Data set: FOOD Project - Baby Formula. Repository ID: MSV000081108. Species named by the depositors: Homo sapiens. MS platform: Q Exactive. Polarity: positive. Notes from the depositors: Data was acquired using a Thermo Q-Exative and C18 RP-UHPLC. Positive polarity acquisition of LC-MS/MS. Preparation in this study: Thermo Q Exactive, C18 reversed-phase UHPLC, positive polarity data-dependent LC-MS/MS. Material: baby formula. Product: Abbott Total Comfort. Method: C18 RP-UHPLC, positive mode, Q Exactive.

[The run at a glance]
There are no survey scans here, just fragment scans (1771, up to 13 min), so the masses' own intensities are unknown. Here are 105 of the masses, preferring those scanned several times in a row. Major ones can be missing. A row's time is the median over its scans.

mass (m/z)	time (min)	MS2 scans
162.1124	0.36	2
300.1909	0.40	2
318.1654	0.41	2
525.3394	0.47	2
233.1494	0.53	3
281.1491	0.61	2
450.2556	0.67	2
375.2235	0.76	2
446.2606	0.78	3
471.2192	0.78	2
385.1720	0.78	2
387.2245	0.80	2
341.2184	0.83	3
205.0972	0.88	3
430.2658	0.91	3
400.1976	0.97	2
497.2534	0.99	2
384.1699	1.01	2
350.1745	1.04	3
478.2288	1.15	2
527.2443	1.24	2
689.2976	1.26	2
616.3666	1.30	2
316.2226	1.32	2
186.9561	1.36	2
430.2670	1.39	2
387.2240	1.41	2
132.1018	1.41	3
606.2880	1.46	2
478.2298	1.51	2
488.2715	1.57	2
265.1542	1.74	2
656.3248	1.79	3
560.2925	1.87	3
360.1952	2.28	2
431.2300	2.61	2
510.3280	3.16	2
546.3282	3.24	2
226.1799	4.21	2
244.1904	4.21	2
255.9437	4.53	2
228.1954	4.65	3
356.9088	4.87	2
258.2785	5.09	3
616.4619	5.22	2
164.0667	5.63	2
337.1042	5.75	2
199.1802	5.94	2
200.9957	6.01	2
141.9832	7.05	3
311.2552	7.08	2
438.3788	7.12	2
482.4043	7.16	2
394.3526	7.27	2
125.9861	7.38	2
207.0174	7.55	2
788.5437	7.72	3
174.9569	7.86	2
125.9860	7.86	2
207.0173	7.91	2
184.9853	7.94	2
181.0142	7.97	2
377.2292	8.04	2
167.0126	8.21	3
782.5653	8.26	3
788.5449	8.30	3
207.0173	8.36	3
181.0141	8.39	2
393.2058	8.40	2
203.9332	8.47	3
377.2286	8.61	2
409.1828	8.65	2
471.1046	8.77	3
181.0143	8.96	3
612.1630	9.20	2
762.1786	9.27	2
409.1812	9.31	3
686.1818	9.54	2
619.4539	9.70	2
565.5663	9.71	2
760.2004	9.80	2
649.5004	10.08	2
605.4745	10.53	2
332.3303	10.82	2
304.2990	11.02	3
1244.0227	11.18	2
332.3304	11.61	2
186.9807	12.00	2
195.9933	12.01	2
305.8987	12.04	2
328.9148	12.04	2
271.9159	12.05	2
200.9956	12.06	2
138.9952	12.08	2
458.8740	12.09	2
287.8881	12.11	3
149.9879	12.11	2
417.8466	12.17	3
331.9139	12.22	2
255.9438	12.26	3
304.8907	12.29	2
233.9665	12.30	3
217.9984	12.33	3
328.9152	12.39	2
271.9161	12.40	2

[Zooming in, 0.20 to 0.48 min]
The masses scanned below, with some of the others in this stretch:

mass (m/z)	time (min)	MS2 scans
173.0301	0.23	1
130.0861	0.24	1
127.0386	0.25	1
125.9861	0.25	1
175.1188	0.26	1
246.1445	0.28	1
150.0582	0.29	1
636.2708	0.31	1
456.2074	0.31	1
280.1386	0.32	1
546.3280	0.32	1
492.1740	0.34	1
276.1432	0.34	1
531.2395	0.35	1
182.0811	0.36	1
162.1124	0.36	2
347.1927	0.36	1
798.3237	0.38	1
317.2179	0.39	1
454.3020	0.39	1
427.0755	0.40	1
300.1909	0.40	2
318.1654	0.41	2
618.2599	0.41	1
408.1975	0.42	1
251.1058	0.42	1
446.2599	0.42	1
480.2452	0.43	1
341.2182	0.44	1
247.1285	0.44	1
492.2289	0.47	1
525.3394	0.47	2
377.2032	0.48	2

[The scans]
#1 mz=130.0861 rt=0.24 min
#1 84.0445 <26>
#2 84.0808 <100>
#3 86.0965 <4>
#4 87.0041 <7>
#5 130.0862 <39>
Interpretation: Composition C6H12NO2+; not identified further. (p = 1.00). Class: Carboxylic acids and derivatives. Possibly formed in the source.
Annotated peaks: 130.0862 C6H12NO2+ (precursor); 86.0965 C5H12N+ (CO2 lost); 84.0808 C5H10N+ (CH2O2 lost); 84.0445 C4H6NO+ (C2H6O lost)

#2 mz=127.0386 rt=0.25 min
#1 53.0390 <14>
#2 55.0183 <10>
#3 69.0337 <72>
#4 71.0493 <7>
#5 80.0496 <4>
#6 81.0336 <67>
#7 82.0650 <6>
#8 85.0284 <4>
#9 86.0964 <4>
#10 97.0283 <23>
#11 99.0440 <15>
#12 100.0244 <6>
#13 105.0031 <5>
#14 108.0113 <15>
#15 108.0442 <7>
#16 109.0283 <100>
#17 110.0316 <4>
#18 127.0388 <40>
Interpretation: Level 3: related to the [M+H-H2O]+ ion of Monomethyl glutaric acid, COC(=O)CCCC(=O)O, with -H2 (-2.0157 Da). That gives C6H7O3+. Treat the relationship as a lead only.
Annotated peaks: 127.0388 C6H7O3+ (precursor); 109.0283 C6H5O2+ (H2O lost); 99.0440 C5H7O2+ (CO lost); 97.0283 C5H5O2+ (CH2O lost); 85.0284 C4H5O2+ (C2H2O lost); 81.0336 C5H5O+ (CH2O2 lost); 71.0493 C4H7O+ (C2O2 lost); 69.0337 C4H5O+ (C2H2O2 lost); 55.0183 C3H3O+ (C3H4O2 lost); 53.0390 C4H5+ (C2H2O3 lost)

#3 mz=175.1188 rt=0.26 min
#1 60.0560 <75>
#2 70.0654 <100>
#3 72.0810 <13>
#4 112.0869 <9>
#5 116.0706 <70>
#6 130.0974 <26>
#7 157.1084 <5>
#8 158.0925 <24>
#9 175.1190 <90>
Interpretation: Putatively Arginine (C6H14N4O2, [M+H]+): N=C(N)NCCCC(N)C(=O)O.
Annotated peaks: 175.1190 C6H15N4O2+ (precursor); 158.0925 C6H12N3O2+ (NH3 lost); 157.1084 C6H13N4O+ (H2O lost); 130.0974 C5H12N3O+ (CH3NO lost); 116.0706 C5H10NO2+ (piece *CCCC(N)C(=O)O); 112.0869 C5H10N3+ (CH5NO2 lost); 72.0810 C4H10N+; 70.0654 C4H8N+

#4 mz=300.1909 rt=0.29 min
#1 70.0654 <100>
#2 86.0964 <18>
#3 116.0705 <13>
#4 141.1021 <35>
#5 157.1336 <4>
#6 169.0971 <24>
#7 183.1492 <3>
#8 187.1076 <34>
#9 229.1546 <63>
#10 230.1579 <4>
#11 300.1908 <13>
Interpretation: [M+H]+ of C14H25N3O4; a weak lead is Ala-Pro-Ile, CCC(C)C(NC(=O)C1CCCN1C(=O)C(C)N)C(=O)O or something close to it. (p = 0.51).
Annotated peaks: 300.1908 C14H26N3O4+ (precursor); 229.1546 C11H21N2O3+ (C3H5NO lost); 187.1076 C8H15N2O3+; 169.0971 C8H13N2O2+; 157.1336 C8H17N2O+; 141.1021 C7H13N2O+; 116.0705 C5H10NO2+; 86.0964 C5H12N+; 70.0654 C4H8N+

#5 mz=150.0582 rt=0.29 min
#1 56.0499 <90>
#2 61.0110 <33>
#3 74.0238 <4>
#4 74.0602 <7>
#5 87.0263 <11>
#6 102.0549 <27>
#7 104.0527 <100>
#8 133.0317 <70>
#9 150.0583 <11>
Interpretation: Putatively Methionine (C5H11NO2S, [M+H]+): CSCCC(N)C(=O)O.
Annotated peaks: 150.0583 C5H12NO2S+ (precursor); 133.0317 C5H9O2S+ (NH3 lost); 104.0527 C4H10NS+ (CH2O2 lost); 102.0549 C4H8NO2+ (CH4S lost); 87.0263 C4H7S+ (CH5NO2 lost); 74.0602 C3H8NO+ (C2H4OS lost); 74.0238 C2H4NO2+ (C3H8S lost); 61.0110 C2H5S+ (C3H7NO2 lost); 56.0499 C3H6N+ (C2H6O2S lost)

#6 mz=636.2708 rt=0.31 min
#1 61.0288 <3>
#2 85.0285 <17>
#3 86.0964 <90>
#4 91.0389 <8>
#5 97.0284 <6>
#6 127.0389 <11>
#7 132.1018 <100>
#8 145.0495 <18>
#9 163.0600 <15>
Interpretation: Precursor ion composition C24H46NO18+; no structure assigned.
Annotated peaks: 163.0600 C6H11O5+; 145.0495 C6H9O4+; 127.0389 C6H7O3+; 97.0284 C5H5O2+; 91.0389 C3H7O3+; 85.0285 C4H5O2+

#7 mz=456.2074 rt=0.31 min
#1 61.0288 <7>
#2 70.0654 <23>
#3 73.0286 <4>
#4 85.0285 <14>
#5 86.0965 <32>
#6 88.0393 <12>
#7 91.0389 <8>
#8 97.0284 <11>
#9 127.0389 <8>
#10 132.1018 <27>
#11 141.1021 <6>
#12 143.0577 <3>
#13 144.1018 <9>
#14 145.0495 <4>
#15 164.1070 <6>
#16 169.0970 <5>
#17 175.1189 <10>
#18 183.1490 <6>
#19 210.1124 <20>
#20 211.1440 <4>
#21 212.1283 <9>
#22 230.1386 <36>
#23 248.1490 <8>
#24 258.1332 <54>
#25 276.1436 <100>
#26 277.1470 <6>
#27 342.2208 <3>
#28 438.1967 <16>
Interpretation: Composition C18H34NO12+; not identified further. (p = 1.00).
Annotated peaks: 438.1967 C18H32NO11+ (H2O lost); 276.1436 C12H22NO6+; 258.1332 C12H20NO5+; 248.1490 C11H22NO5+; 230.1386 C11H20NO4+; 212.1283 C11H18NO3+; 210.1124 C11H16NO3+; 164.1070 C10H14NO+; 145.0495 C6H9O4+; 144.1018 C7H14NO2+; 132.1018 C6H14NO2+; 127.0389 C6H7O3+; 97.0284 C5H5O2+; 91.0389 C3H7O3+; 88.0393 C3H6NO2+; 86.0965 C5H12N+; 85.0285 C4H5O2+; 70.0654 C4H8N+; 61.0288 C2H5O2+

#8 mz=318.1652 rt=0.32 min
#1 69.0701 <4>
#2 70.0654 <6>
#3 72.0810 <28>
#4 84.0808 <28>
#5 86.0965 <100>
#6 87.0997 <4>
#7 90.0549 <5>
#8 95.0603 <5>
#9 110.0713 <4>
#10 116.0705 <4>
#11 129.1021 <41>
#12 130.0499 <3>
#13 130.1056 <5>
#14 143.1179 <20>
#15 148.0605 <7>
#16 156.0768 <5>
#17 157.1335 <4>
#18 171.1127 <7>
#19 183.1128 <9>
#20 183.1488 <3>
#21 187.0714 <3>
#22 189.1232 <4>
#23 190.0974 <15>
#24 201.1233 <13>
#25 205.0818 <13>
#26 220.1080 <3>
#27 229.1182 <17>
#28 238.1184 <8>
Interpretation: Ion C13H24N3O6+, likely [M+H]+ of C13H23N3O6; structure open. (p = 0.95). Class: Polypeptides.
Annotated peaks: 238.1184 C11H16N3O3+; 229.1182 C10H17N2O4+ (C3H7NO2 lost); 205.0818 C7H13N2O5+; 201.1233 C9H17N2O3+; 190.0974 C10H12N3O+; 189.1232 C8H17N2O3+; 183.1128 C9H15N2O2+; 171.1127 C8H15N2O2+; 157.1335 C8H17N2O+; 156.0768 C6H10N3O2+; 148.0605 C5H10NO4+; 143.1179 C7H15N2O+; 129.1021 C6H13N2O+; 116.0705 C5H10NO2+; 110.0713 C5H8N3+; 95.0603 C5H7N2+; 90.0549 C3H8NO2+; 86.0965 C5H12N+; 84.0808 C5H10N+; 72.0810 C4H10N+; 70.0654 C4H8N+

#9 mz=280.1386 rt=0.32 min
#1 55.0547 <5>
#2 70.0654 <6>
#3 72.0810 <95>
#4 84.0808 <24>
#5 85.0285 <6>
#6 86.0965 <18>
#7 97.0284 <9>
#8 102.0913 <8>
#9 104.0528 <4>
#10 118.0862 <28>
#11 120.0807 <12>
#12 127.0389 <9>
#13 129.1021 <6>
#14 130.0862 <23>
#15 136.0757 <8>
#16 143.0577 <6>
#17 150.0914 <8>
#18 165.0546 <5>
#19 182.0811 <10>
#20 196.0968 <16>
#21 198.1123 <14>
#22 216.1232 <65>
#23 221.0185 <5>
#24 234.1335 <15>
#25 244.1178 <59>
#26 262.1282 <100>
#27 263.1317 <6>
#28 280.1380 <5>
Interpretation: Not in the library, but it fragments like a known compound (CC(C)(C)C(N)C(=O)OCC(=O)C(O)C(O)C(O)CO) offset by -14.0157 = -CH2. Ion C11H22NO7+, neutral C11H21NO7. The scaffold is a hypothesis.
Annotated peaks: 280.1380 C11H22NO7+ (precursor); 262.1282 C11H20NO6+ (H2O lost); 244.1178 C11H18NO5+ (2 H2O lost); 234.1335 C10H20NO5+ (CH2O2 lost); 216.1232 C10H18NO4+ (CH2O2 + H2O lost); 198.1123 C10H16NO3+; 196.0968 C10H14NO3+; 150.0914 C9H12NO+; 130.0862 C6H12NO2+; 118.0862 C5H12NO2+; 102.0913 C5H12NO+; 97.0284 C5H5O2+; 86.0965 C5H12N+; 85.0285 C4H5O2+; 84.0808 C5H10N+; 72.0810 C4H10N+; 70.0654 C4H8N+; 55.0547 C4H7+

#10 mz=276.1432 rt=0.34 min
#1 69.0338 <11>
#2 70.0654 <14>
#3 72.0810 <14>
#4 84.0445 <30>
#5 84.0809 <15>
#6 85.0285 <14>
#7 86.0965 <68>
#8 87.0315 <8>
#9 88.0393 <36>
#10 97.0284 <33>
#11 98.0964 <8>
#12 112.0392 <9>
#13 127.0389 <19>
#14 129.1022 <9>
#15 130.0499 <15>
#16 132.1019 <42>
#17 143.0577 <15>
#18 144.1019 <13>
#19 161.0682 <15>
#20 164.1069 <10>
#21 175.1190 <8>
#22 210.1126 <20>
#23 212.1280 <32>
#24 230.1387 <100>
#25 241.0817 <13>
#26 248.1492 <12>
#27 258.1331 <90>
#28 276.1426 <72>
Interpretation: Ion formula probably C12H22NO6+. (p = 0.80).
Annotated peaks: 276.1426 C12H22NO6+ (precursor); 258.1331 C12H20NO5+ (H2O lost); 248.1492 C11H22NO5+ (CO lost); 230.1387 C11H20NO4+ (CH2O2 lost); 212.1280 C11H18NO3+ (CH2O2 + H2O lost); 210.1126 C11H16NO3+; 164.1069 C10H14NO+; 144.1019 C7H14NO2+; 132.1019 C6H14NO2+; 130.0499 C5H8NO3+; 127.0389 C6H7O3+; 112.0392 C5H6NO2+; 98.0964 C6H12N+; 97.0284 C5H5O2+; 88.0393 C3H6NO2+; 86.0965 C5H12N+; 85.0285 C4H5O2+; 84.0809 C5H10N+; 84.0445 C4H6NO+; 72.0810 C4H10N+; 70.0654 C4H8N+; 69.0338 C4H5O+

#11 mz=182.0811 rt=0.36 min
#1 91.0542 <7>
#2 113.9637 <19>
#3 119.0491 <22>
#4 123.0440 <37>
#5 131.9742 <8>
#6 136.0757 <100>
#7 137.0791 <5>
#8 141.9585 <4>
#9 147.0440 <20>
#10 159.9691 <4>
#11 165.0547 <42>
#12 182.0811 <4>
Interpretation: Neutral formula C9H11NO3 ([M+H]+); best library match Tyrosine, SMILES OC(=O)C(N)Cc1ccc(O)cc1.
Annotated peaks: 182.0811 C9H12NO3+ (precursor); 165.0547 C9H9O3+ (NH3 lost); 147.0440 C9H7O2+ (H2O + NH3 lost); 136.0757 C8H10NO+ (CH2O2 lost); 123.0440 C7H7O2+ (C2H5NO lost); 119.0491 C8H7O+ (CH5NO2 lost); 91.0542 C7H7+ (C2H5NO3 lost)

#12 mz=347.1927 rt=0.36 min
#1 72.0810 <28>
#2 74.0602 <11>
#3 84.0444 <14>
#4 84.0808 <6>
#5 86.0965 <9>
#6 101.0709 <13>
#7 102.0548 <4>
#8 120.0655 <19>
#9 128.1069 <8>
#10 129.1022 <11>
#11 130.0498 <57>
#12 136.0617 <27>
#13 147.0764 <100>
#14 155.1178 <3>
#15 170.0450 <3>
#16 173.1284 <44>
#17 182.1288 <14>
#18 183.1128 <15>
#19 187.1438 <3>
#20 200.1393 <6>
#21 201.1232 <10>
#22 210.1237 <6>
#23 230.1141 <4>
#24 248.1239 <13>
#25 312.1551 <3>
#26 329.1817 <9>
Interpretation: Ion C14H27N4O6+, likely [M+H]+ of C14H26N4O6; structure open. (p = 1.00).
Ranked candidates for C14H26N4O6 [M+H]+: Val-Thr-Gln, CC(C)C(N)C(=O)NC(C(=O)NC(CCC(N)=O)C(=O)O)C(C)O (14%); something else (86%)
Annotated peaks: 329.1817 C14H25N4O5+ (H2O lost); 248.1239 C9H18N3O5+ (C5H9NO lost); 210.1237 C10H16N3O2+; 201.1232 C9H17N2O3+; 200.1393 C9H18N3O2+; 183.1128 C9H15N2O2+; 182.1288 C9H16N3O+; 173.1284 C8H17N2O2+; 147.0764 C5H11N2O3+; 130.0498 C5H8NO3+; 129.1022 C6H13N2O+; 128.1069 C7H14NO+; 120.0655 C4H10NO3+; 101.0709 C4H9N2O+; 86.0965 C5H12N+; 84.0808 C5H10N+; 84.0444 C4H6NO+; 74.0602 C3H8NO+; 72.0810 C4H10N+

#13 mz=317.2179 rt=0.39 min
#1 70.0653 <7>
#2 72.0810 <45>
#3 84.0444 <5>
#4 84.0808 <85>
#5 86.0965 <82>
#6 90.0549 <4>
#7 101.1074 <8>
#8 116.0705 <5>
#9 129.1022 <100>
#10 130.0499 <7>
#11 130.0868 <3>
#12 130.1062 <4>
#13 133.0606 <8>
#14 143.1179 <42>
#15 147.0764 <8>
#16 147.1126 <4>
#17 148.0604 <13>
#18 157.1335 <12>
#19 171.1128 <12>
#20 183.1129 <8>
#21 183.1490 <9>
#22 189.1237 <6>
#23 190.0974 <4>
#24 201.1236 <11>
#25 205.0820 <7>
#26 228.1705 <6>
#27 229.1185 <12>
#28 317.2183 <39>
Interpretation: Appears at about the same time as scan 4, and the two masses fit one molecule, C14H25N3O4, as [M+H]+ there and [M+NH4]+ here. The ion is then C14H29N4O4+.
Annotated peaks: 317.2183 C14H29N4O4+ (precursor); 189.1237 C8H17N2O3+; 171.1128 C8H15N2O2+; 148.0604 C5H10NO4+; 147.1126 C6H15N2O2+; 147.0764 C5H11N2O3+; 143.1179 C7H15N2O+; 130.0868 C6H12NO2+; 130.0499 C5H8NO3+; 129.1022 C6H13N2O+; 116.0705 C5H10NO2+; 101.1074 C5H13N2+; 86.0965 C5H12N+; 84.0808 C5H10N+; 84.0444 C4H6NO+; 72.0810 C4H10N+; 70.0653 C4H8N+

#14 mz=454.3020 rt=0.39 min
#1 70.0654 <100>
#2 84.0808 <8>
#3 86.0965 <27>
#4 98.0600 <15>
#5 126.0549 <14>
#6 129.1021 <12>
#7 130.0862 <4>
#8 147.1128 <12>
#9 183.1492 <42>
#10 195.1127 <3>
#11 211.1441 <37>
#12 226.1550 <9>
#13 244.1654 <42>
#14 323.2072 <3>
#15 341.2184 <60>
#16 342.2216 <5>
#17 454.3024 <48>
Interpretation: Ion C22H40N5O5+, likely [M+H]+ of C22H39N5O5; structure open. (p = 0.99). Class: Polypeptides.
Ranked candidates for C22H39N5O5 [M+H]+: CCC(C)C(N)C(=O)N1CCCC1C(=O)N1CCCC1C(=O)NC(CCCCN)C(=O)O (in silico) (20%); something else (80%)
Annotated peaks: 454.3024 C22H40N5O5+ (precursor); 341.2184 C16H29N4O4+; 244.1654 C11H22N3O3+; 226.1550 C11H20N3O2+; 211.1441 C11H19N2O2+; 183.1492 C10H19N2O+; 147.1128 C6H15N2O2+; 130.0862 C6H12NO2+; 129.1021 C6H13N2O+; 126.0549 C6H8NO2+; 98.0600 C5H8NO+; 86.0965 C5H12N+; 84.0808 C5H10N+; 70.0654 C4H8N+

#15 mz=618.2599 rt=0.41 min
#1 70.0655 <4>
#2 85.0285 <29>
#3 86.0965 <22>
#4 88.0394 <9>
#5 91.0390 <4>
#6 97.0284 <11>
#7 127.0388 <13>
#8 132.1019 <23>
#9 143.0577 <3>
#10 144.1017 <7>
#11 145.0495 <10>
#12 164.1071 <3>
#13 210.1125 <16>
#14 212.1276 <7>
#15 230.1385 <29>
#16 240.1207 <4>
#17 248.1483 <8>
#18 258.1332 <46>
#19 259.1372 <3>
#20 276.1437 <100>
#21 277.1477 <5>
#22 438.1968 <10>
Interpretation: Ion C24H44NO17+, likely [M+H]+ of C24H43NO17; structure open. (p = 0.98).
Annotated peaks: 438.1968 C18H32NO11+; 276.1437 C12H22NO6+; 258.1332 C12H20NO5+; 248.1483 C11H22NO5+; 230.1385 C11H20NO4+; 212.1276 C11H18NO3+; 210.1125 C11H16NO3+; 145.0495 C6H9O4+; 144.1017 C7H14NO2+; 132.1019 C6H14NO2+; 127.0388 C6H7O3+; 97.0284 C5H5O2+; 88.0394 C3H6NO2+; 86.0965 C5H12N+; 85.0285 C4H5O2+

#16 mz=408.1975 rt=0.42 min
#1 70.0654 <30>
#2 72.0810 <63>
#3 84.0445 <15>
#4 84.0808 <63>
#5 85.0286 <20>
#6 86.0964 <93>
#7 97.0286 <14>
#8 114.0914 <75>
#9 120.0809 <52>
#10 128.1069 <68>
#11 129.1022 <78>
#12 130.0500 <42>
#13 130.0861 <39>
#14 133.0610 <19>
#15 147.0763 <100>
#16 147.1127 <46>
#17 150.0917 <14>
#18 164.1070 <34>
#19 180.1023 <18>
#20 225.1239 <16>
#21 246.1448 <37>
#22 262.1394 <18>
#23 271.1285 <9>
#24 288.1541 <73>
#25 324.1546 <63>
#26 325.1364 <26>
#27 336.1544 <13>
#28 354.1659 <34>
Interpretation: Ion C16H30N3O9+, likely [M+H]+ of C16H29N3O9; structure open. (p = 0.95).
Annotated peaks: 354.1659 C16H24N3O6+ (3 H2O lost); 336.1544 C16H22N3O5+; 324.1546 C15H22N3O5+; 288.1541 C12H22N3O5+; 271.1285 C12H19N2O5+; 262.1394 C10H20N3O5+; 246.1448 C10H20N3O4+; 225.1239 C11H17N2O3+; 180.1023 C10H14NO2+; 164.1070 C10H14NO+; 150.0917 C9H12NO+; 147.1127 C6H15N2O2+; 147.0763 C5H11N2O3+; 133.0610 C4H9N2O3+; 130.0861 C6H12NO2+; 130.0500 C5H8NO3+; 129.1022 C6H13N2O+; 128.1069 C7H14NO+; 120.0809 C8H10N+; 114.0914 C6H12NO+; 97.0286 C5H5O2+; 86.0964 C5H12N+; 85.0286 C4H5O2+; 84.0808 C5H10N+; 84.0445 C4H6NO+; 72.0810 C4H10N+; 70.0654 C4H8N+

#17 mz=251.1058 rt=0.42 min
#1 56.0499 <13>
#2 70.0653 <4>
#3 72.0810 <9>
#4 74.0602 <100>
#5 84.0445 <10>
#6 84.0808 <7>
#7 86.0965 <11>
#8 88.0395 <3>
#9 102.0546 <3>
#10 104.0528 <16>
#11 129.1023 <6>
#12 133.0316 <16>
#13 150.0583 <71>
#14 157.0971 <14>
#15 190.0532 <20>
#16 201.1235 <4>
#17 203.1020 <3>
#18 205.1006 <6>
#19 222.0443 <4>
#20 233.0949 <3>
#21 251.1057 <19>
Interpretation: Neutral formula C9H18N2O4S ([M+H]+); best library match Thr-Met, SMILES C(CSC)C(NC(=O)C(N)C(C)O)C(=O)O. Class: Organic acids and derivatives / Carboxylic acids and derivatives.
Annotated peaks: 251.1057 C9H19N2O4S+ (precursor); 233.0949 C9H17N2O3S+ (H2O lost); 205.1006 C8H17N2O2S+ (CH2O2 lost); 203.1020 C8H15N2O4+ (CH4S lost); 201.1235 C9H17N2O3+ (H2OS lost); 190.0532 C7H12NO3S+ (C2H7NO lost); 157.0971 C7H13N2O2+ (C2H6O2S lost); 150.0583 C5H12NO2S+ (piece *NC(CCSC)C(=O)O); 133.0316 C5H9O2S+ (piece *C(CCSC)C(=O)O); 129.1023 C6H13N2O+; 104.0528 C4H10NS+; 102.0546 C4H8NO2+ (piece *C(=O)C(N)C(C)O); 88.0395 C3H6NO2+; 86.0965 C5H12N+; 84.0808 C5H10N+; 84.0445 C4H6NO+; 74.0602 C3H8NO+; 72.0810 C4H10N+; 70.0653 C4H8N+; 56.0499 C3H6N+

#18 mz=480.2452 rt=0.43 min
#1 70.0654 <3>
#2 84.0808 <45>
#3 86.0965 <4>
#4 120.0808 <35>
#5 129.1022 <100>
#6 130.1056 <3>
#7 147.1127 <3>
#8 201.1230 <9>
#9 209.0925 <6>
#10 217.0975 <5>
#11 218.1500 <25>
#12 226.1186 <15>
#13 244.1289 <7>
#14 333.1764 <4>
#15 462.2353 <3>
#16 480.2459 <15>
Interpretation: Ion C22H34N5O7+, likely [M+H]+ of C22H33N5O7; structure open. (p = 1.00). Class: Polypeptides.
Ranked candidates for C22H33N5O7 [M+H]+: CC(NC(=O)C(CCCCN)NC(=O)C(CC(=O)O)NC(=O)C(N)Cc1ccccc1)C(=O)O (in silico) (21%); something else (79%)
Annotated peaks: 480.2459 C22H34N5O7+ (precursor); 333.1764 C13H25N4O6+; 244.1289 C10H18N3O4+; 226.1186 C10H16N3O3+; 218.1500 C9H20N3O3+; 217.0975 C12H13N2O2+; 209.0925 C10H13N2O3+; 201.1230 C9H17N2O3+; 129.1022 C6H13N2O+; 120.0808 C8H10N+; 86.0965 C5H12N+; 84.0808 C5H10N+

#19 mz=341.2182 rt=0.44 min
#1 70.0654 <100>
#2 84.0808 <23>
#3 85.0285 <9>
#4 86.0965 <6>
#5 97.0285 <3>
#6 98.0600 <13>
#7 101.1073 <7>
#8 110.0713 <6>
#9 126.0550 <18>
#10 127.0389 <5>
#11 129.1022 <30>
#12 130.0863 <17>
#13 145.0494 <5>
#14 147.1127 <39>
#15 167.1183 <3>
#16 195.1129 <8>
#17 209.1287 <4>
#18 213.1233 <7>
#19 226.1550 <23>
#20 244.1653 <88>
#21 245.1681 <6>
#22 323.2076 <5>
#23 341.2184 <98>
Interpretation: Putatively prolylprolyllysine (C16H28N4O4, [M+H]+): C1CCNC1C(=O)N1CCCC1C(=O)NC(CCCCN)C(=O)O. Belongs to Organic Polymers / Polypeptides.
Annotated peaks: 341.2184 C16H29N4O4+ (precursor); 323.2076 C16H27N4O3+ (H2O lost); 244.1653 C11H22N3O3+ (piece *N1CCCC1C(=O)NC(CCCCN)C(=O)O); 226.1550 C11H20N3O2+; 213.1233 C10H17N2O3+; 209.1287 C11H17N2O2+; 195.1129 C10H15N2O2+ (piece *C(=O)C1CCCN1C(=O)C1CCCN1); 167.1183 C9H15N2O+ (piece *C1CCCN1C(=O)C1CCCN1); 147.1127 C6H15N2O2+ (piece *NC(CCCCN)C(=O)O); 145.0494 C6H9O4+; 130.0863 C6H12NO2+ (piece *C(CCCCN)C(=O)O); 129.1022 C6H13N2O+; 127.0389 C6H7O3+; 126.0550 C6H8NO2+; 110.0713 C5H8N3+; 101.1073 C5H13N2+; 98.0600 C5H8NO+ (piece *C(=O)C1CCCN1); 97.0285 C5H5O2+; 86.0965 C5H12N+; 85.0285 C4H5O2+; 84.0808 C5H10N+; 70.0654 C4H8N+ pyrrolinium (proline/pyrrolidine immonium)

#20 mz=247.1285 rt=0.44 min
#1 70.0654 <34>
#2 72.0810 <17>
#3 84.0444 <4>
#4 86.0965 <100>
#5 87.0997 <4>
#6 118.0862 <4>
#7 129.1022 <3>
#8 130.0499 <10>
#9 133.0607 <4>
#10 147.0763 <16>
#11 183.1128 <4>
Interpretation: Level 3: related to the [M+H]+ ion of Leu-Glu, CC(C)CC(N)C(=O)NC(CCC(=O)O)C(=O)O, with -CH2 (-14.0157 Da). Ion C10H19N2O5+, neutral C10H18N2O5. The link is tentative.
Annotated peaks: 147.0763 C5H11N2O3+; 133.0607 C4H9N2O3+; 130.0499 C5H8NO3+; 129.1022 C6H13N2O+; 118.0862 C5H12NO2+; 86.0965 C5H12N+; 84.0444 C4H6NO+; 72.0810 C4H10N+; 70.0654 C4H8N+

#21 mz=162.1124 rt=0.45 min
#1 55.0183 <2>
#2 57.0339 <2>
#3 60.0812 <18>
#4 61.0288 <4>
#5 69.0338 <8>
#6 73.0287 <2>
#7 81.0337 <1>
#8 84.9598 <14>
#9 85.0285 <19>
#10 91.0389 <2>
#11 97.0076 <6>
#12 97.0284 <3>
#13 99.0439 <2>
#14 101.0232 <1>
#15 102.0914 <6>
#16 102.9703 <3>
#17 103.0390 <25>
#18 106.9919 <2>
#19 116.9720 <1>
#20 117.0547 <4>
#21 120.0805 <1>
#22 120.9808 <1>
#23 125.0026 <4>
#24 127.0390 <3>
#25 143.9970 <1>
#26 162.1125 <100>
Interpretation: Composition C7H16NO3+; not identified further. (p = 1.00).
Annotated peaks: 162.1125 C7H16NO3+ (precursor); 117.0547 C5H9O3+ (C2H7N lost); 103.0390 C4H7O3+ (C3H9N lost); 102.0914 C5H12NO+ (C2H4O2 lost); 99.0439 C5H7O2+; 91.0389 C3H7O3+ (C4H9N lost); 85.0285 C4H5O2+; 81.0337 C5H5O+; 73.0287 C3H5O2+ (C4H11NO lost); 69.0338 C4H5O+; 61.0288 C2H5O2+; 60.0812 C3H10N+; 57.0339 C3H5O+; 55.0183 C3H3O+

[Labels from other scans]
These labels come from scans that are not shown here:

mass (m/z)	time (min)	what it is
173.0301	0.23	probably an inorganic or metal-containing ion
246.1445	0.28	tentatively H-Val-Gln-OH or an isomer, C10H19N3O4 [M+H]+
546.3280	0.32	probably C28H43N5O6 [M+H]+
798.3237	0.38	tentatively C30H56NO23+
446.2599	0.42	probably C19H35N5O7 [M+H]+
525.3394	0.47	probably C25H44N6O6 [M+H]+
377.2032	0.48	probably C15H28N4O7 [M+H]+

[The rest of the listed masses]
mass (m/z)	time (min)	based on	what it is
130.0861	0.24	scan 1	C6H12NO2+
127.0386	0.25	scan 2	C6H7O3+
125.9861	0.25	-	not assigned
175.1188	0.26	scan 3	putatively Arginine, C6H14N4O2 [M+H]+
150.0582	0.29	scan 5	putatively Methionine, C5H11NO2S [M+H]+
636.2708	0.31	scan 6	C24H46NO18+
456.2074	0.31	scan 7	C18H34NO12+
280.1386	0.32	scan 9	C11H22NO7+
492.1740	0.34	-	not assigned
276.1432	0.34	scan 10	tentatively C12H22NO6+
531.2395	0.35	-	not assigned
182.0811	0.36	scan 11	putatively Tyrosine, C9H11NO3 [M+H]+
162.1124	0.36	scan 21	C7H16NO3+
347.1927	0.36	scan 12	probably C14H26N4O6 [M+H]+
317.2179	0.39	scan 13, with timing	probably [M+NH4]+ of the molecule that gives 300.1909 (tentatively Ala-Pro-Ile or an isomer)
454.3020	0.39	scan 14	probably C22H39N5O5 [M+H]+
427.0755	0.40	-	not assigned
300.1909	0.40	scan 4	tentatively Ala-Pro-Ile or an isomer, C14H25N3O4 [M+H]+
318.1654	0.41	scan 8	probably C13H23N3O6 [M+H]+
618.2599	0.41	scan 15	probably C24H43NO17 [M+H]+
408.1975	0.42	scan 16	probably C16H29N3O9 [M+H]+
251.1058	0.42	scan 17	putatively Thr-Met, C9H18N2O4S [M+H]+
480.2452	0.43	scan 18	probably C22H33N5O7 [M+H]+
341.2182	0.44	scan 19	putatively prolylprolyllysine, C16H28N4O4 [M+H]+
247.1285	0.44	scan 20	probably C10H18N2O5 [M+H]+
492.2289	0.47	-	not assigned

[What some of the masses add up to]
- At 0.40 min, 2 masses probably come from one molecule, tentatively Ala-Pro-Ile or an isomer (C14H25N3O4): 300.1909 [M+H]+ and 317.2179 [M+NH4]+.